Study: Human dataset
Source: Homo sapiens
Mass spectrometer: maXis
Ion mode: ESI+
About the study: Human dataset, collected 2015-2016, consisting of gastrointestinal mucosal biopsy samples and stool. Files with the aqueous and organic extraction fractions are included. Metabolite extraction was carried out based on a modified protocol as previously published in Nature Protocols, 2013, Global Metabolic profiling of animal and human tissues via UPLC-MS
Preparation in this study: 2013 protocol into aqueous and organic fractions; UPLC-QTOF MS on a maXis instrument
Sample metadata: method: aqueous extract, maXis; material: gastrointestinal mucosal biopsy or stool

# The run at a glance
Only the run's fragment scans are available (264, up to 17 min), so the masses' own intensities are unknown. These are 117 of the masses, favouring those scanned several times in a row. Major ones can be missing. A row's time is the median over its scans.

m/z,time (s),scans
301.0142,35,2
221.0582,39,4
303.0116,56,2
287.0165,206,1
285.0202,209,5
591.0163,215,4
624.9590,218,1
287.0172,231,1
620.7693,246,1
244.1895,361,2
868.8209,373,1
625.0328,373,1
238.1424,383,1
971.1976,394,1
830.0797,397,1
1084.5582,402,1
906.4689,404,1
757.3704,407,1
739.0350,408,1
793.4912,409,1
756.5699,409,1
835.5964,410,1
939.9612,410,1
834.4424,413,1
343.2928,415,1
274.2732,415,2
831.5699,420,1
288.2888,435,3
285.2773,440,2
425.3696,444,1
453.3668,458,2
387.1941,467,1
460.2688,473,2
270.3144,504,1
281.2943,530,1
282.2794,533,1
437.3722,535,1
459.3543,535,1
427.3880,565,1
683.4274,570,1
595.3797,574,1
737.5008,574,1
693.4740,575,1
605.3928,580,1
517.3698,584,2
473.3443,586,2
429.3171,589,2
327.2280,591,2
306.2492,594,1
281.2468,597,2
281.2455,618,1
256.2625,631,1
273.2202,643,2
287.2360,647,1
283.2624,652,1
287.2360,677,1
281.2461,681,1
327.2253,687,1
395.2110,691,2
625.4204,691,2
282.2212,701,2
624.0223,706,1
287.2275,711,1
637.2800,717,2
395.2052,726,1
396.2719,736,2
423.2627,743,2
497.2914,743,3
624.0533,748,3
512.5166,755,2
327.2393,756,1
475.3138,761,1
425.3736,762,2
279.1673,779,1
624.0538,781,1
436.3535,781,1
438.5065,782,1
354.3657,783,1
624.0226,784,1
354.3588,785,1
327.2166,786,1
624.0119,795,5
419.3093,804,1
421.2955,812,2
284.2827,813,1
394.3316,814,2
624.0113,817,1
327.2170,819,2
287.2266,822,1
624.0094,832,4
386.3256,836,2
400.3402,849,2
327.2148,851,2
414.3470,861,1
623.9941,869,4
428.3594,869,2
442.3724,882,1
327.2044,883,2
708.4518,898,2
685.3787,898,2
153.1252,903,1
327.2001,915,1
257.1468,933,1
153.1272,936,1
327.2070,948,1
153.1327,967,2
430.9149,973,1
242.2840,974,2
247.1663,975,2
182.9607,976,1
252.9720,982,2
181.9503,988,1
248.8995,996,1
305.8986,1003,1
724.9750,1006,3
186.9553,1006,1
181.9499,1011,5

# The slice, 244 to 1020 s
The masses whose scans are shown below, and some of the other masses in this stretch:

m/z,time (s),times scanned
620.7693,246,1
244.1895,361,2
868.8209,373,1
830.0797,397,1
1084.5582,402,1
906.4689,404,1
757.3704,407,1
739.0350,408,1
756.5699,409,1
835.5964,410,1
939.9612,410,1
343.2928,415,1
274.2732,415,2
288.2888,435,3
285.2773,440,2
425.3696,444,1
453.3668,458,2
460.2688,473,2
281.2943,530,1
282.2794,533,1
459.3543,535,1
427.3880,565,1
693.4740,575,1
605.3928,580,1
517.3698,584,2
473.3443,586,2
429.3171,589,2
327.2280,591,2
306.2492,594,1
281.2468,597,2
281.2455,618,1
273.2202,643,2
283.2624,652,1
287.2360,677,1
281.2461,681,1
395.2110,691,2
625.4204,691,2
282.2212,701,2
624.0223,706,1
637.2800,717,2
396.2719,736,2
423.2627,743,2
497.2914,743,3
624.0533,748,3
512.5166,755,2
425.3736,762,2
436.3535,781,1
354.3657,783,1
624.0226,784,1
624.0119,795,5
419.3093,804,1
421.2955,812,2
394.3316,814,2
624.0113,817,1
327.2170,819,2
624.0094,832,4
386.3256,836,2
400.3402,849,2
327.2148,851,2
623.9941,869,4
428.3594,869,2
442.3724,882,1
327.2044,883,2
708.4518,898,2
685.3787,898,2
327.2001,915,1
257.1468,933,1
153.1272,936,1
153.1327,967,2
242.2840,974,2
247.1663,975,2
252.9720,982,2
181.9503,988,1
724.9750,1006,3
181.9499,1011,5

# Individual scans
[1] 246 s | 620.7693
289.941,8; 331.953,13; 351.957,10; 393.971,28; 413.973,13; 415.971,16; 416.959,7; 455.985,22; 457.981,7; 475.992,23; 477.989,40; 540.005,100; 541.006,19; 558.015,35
Likely inorganic or metal-containing ion.

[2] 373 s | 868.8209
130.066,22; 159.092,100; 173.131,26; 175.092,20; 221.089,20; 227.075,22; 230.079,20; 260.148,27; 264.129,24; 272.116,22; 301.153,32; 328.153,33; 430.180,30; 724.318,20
Low-mass fragments fit 130.066 C9H8N+. Commonly read as 130.066 (indole methylene), though other structures fit.

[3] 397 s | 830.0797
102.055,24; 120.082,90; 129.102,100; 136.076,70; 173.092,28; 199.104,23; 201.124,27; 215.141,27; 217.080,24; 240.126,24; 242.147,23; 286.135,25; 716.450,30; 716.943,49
Low-mass fragments fit 136.076 C8H10NO+, 120.082 C8H10N+, 102.055 C4H8NO2+. Commonly read as 136.076 (tyrosine immonium), 120.082 (phenylalanine immonium), though other structures fit.

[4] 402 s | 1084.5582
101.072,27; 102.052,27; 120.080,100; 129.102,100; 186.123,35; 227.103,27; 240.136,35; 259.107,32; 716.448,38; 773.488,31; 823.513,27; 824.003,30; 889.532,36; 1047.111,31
Tentative composition C50H78N13O12S+.
Fragment ions:
  186.123 C8H16N3O2+
  129.102 C6H13N2O+
  120.080 C8H10N+

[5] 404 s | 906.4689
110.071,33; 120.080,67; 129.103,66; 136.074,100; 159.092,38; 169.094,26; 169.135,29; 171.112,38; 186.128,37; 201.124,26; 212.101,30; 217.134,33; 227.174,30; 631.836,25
Low-mass fragments fit 120.080 C8H10N+. Commonly read as 120.080 (phenylalanine immonium), though other structures fit.

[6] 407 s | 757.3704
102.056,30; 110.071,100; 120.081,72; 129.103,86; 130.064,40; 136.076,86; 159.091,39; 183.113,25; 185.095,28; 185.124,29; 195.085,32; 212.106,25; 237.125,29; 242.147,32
Low-mass fragments fit 136.076 C8H10NO+, 130.064 C9H8N+, 129.103 C6H13N2O+, 120.081 C8H10N+. Commonly read as 136.076 (tyrosine immonium), 130.064 (indole methylene), 120.081 (phenylalanine immonium), though other structures fit.

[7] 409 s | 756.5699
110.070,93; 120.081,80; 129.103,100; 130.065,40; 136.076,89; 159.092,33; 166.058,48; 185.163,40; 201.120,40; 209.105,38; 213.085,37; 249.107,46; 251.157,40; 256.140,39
Low-mass fragments fit 136.076 C8H10NO+, 130.065 C9H8N+, 129.103 C6H13N2O+, 120.081 C8H10N+. Commonly read as 136.076 (tyrosine immonium), 130.065 (indole methylene), 120.081 (phenylalanine immonium), though other structures fit.

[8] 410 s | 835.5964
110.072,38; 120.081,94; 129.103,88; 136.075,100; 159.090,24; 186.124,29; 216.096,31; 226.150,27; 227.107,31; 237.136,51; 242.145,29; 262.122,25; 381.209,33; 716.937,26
Low-mass fragments fit 129.103 C6H13N2O+, 120.081 C8H10N+. Commonly read as 120.081 (phenylalanine immonium), though other structures fit.

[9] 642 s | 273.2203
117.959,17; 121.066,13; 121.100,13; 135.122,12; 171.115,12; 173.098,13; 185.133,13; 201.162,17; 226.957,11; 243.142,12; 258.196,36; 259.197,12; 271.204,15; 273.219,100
Tentative composition C19H29O+.

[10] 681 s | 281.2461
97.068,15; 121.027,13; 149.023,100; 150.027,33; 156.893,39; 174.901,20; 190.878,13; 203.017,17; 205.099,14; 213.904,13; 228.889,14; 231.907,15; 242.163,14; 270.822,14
Tentative composition C18H33O2+. A better scan would help confirm this. Some main peaks are unassigned, so the spectrum may be mixed.

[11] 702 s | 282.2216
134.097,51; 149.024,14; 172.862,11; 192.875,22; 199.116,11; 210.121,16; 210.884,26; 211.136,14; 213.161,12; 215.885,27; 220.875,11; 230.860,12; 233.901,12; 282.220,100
Tentative composition C20H28N+. Some main peaks are unassigned, so the spectrum may be mixed.

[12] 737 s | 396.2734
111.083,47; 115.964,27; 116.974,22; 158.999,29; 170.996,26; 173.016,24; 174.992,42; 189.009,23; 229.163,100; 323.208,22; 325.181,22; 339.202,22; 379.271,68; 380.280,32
Tentative composition C22H38NO5+. Some main peaks are unassigned, so the spectrum may be mixed.

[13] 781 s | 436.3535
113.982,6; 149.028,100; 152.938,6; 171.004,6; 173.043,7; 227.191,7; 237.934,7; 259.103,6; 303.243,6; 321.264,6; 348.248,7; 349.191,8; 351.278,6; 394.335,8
Tentative composition C23H51NO4P+. Some main peaks are unassigned, so the spectrum may be mixed.

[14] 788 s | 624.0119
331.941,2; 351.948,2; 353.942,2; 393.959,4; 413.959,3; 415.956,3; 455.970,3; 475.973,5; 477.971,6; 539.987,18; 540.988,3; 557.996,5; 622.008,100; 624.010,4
Likely inorganic or metal-containing ion.

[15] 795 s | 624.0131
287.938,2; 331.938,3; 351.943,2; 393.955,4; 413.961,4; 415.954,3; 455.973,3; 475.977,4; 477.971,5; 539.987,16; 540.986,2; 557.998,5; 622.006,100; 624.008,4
Likely inorganic or metal-containing ion.

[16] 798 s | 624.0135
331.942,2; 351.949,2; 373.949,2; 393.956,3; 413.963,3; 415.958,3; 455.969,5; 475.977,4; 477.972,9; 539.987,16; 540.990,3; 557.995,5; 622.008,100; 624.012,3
Likely inorganic or metal-containing ion.

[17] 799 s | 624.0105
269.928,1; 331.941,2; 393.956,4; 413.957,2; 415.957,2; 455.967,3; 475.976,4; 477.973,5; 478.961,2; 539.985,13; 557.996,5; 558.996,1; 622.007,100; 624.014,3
Likely inorganic or metal-containing ion.

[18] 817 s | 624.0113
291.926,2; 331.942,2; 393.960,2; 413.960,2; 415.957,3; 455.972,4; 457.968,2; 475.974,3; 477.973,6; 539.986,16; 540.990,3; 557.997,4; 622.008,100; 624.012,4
Likely inorganic or metal-containing ion.

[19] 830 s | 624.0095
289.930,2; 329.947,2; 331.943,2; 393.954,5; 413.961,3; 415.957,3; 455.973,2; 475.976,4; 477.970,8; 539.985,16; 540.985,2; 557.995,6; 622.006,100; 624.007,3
Likely inorganic or metal-containing ion.

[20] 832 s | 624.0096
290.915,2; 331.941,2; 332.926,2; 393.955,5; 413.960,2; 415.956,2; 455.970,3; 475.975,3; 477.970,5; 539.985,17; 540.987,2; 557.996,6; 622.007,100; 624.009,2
Likely inorganic or metal-containing ion.

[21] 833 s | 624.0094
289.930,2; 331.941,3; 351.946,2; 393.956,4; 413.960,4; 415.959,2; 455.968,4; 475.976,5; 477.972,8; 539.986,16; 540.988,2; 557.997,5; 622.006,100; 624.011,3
Likely inorganic or metal-containing ion.

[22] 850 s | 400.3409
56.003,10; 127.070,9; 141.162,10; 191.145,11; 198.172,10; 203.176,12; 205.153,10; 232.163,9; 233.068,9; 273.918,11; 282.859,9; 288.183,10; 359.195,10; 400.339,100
Tentative composition C23H46NO4+.

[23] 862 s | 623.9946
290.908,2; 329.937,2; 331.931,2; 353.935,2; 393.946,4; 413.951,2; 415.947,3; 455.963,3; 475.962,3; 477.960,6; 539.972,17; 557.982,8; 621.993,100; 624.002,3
Likely inorganic or metal-containing ion.

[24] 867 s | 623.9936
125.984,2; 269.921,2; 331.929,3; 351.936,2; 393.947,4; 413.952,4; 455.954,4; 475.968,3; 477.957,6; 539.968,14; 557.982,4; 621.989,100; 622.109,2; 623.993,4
Likely inorganic or metal-containing ion.

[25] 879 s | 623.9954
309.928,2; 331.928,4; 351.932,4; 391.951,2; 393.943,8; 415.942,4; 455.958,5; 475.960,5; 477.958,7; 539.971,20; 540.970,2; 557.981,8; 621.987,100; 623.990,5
Likely inorganic or metal-containing ion.

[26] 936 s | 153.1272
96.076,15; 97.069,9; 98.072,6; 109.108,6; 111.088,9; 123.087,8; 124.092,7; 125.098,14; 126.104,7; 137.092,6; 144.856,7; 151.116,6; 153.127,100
Tentative composition C10H17O+.

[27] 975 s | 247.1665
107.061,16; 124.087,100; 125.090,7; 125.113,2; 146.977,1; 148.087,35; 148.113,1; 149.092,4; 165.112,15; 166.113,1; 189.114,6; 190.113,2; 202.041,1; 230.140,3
Tentative composition C12H19N6+.
Fragment ions:
  189.114 C10H13N4+
  165.112 C8H13N4+
  148.087 C8H10N3+
  124.087 C6H10N3+
  107.061 C6H7N2+

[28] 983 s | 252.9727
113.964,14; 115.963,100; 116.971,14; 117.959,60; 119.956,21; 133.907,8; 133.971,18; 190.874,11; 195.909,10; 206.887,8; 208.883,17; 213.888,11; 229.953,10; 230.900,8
Likely inorganic or metal-containing ion. A better scan would help confirm this.

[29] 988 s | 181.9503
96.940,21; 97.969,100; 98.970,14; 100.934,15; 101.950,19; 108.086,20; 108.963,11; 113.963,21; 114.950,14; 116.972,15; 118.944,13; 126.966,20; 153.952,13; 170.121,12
Likely inorganic or metal-containing ion. A better scan would help confirm this.

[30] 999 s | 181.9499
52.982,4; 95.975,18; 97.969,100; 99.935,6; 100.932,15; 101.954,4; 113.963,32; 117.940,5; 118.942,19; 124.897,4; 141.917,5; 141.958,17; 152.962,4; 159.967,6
Likely inorganic or metal-containing ion.

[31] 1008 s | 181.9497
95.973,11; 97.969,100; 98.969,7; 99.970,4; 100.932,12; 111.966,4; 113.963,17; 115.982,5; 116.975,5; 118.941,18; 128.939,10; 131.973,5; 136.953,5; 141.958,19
Likely inorganic or metal-containing ion.

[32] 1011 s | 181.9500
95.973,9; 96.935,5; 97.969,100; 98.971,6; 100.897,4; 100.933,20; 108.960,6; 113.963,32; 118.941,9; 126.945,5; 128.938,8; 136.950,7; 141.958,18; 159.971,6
Likely inorganic or metal-containing ion.

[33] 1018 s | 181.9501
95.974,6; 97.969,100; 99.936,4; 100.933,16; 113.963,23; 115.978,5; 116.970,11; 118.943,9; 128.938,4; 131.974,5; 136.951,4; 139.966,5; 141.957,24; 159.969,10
Likely inorganic or metal-containing ion.

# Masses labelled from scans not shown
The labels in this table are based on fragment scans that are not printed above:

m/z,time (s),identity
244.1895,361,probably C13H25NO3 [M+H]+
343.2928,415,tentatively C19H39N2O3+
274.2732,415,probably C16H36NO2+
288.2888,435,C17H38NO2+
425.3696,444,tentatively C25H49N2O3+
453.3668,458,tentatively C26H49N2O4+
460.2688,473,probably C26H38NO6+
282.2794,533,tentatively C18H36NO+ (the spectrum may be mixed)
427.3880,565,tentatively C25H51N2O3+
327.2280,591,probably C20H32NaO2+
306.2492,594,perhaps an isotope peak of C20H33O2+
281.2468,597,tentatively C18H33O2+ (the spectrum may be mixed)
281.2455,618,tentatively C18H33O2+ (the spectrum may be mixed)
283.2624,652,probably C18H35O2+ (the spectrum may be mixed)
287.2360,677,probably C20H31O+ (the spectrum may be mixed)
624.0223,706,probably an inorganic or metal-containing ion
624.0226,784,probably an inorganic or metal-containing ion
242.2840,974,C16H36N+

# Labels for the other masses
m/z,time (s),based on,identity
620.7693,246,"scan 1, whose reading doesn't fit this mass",unassigned
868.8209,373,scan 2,unassigned
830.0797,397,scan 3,unassigned
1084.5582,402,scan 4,tentatively C50H78N13O12S+
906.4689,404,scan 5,unassigned
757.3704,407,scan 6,unassigned
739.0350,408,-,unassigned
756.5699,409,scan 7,unassigned
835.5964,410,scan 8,unassigned
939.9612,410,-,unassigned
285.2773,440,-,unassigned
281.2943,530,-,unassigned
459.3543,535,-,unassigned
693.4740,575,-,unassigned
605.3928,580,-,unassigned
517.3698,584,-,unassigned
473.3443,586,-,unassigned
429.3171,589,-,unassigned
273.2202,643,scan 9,tentatively C19H29O+
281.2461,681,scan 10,tentatively C18H33O2+ (the spectrum may be mixed)
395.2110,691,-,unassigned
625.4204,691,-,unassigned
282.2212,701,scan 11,tentatively C20H28N+ (the spectrum may be mixed)
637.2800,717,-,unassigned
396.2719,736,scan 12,tentatively C22H38NO5+ (the spectrum may be mixed)
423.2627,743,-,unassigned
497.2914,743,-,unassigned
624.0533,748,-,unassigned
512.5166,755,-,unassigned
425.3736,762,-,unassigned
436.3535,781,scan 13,tentatively C23H51NO4P+ (the spectrum may be mixed)
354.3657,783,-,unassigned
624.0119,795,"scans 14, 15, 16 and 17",probably an inorganic or metal-containing ion
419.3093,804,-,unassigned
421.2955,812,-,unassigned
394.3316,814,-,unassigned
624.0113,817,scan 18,probably an inorganic or metal-containing ion
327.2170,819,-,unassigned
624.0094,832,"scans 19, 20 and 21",probably an inorganic or metal-containing ion
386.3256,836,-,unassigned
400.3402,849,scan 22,tentatively C23H46NO4+
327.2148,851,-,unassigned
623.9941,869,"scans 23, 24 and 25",probably an inorganic or metal-containing ion
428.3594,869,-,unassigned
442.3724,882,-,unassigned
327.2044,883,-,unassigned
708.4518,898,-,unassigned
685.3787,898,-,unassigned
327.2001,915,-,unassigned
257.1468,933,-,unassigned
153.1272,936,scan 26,tentatively C10H17O+
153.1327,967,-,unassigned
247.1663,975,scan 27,tentatively C12H19N6+
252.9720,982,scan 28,probably an inorganic or metal-containing ion
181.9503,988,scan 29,probably an inorganic or metal-containing ion
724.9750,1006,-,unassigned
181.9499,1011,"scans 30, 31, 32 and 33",probably an inorganic or metal-containing ion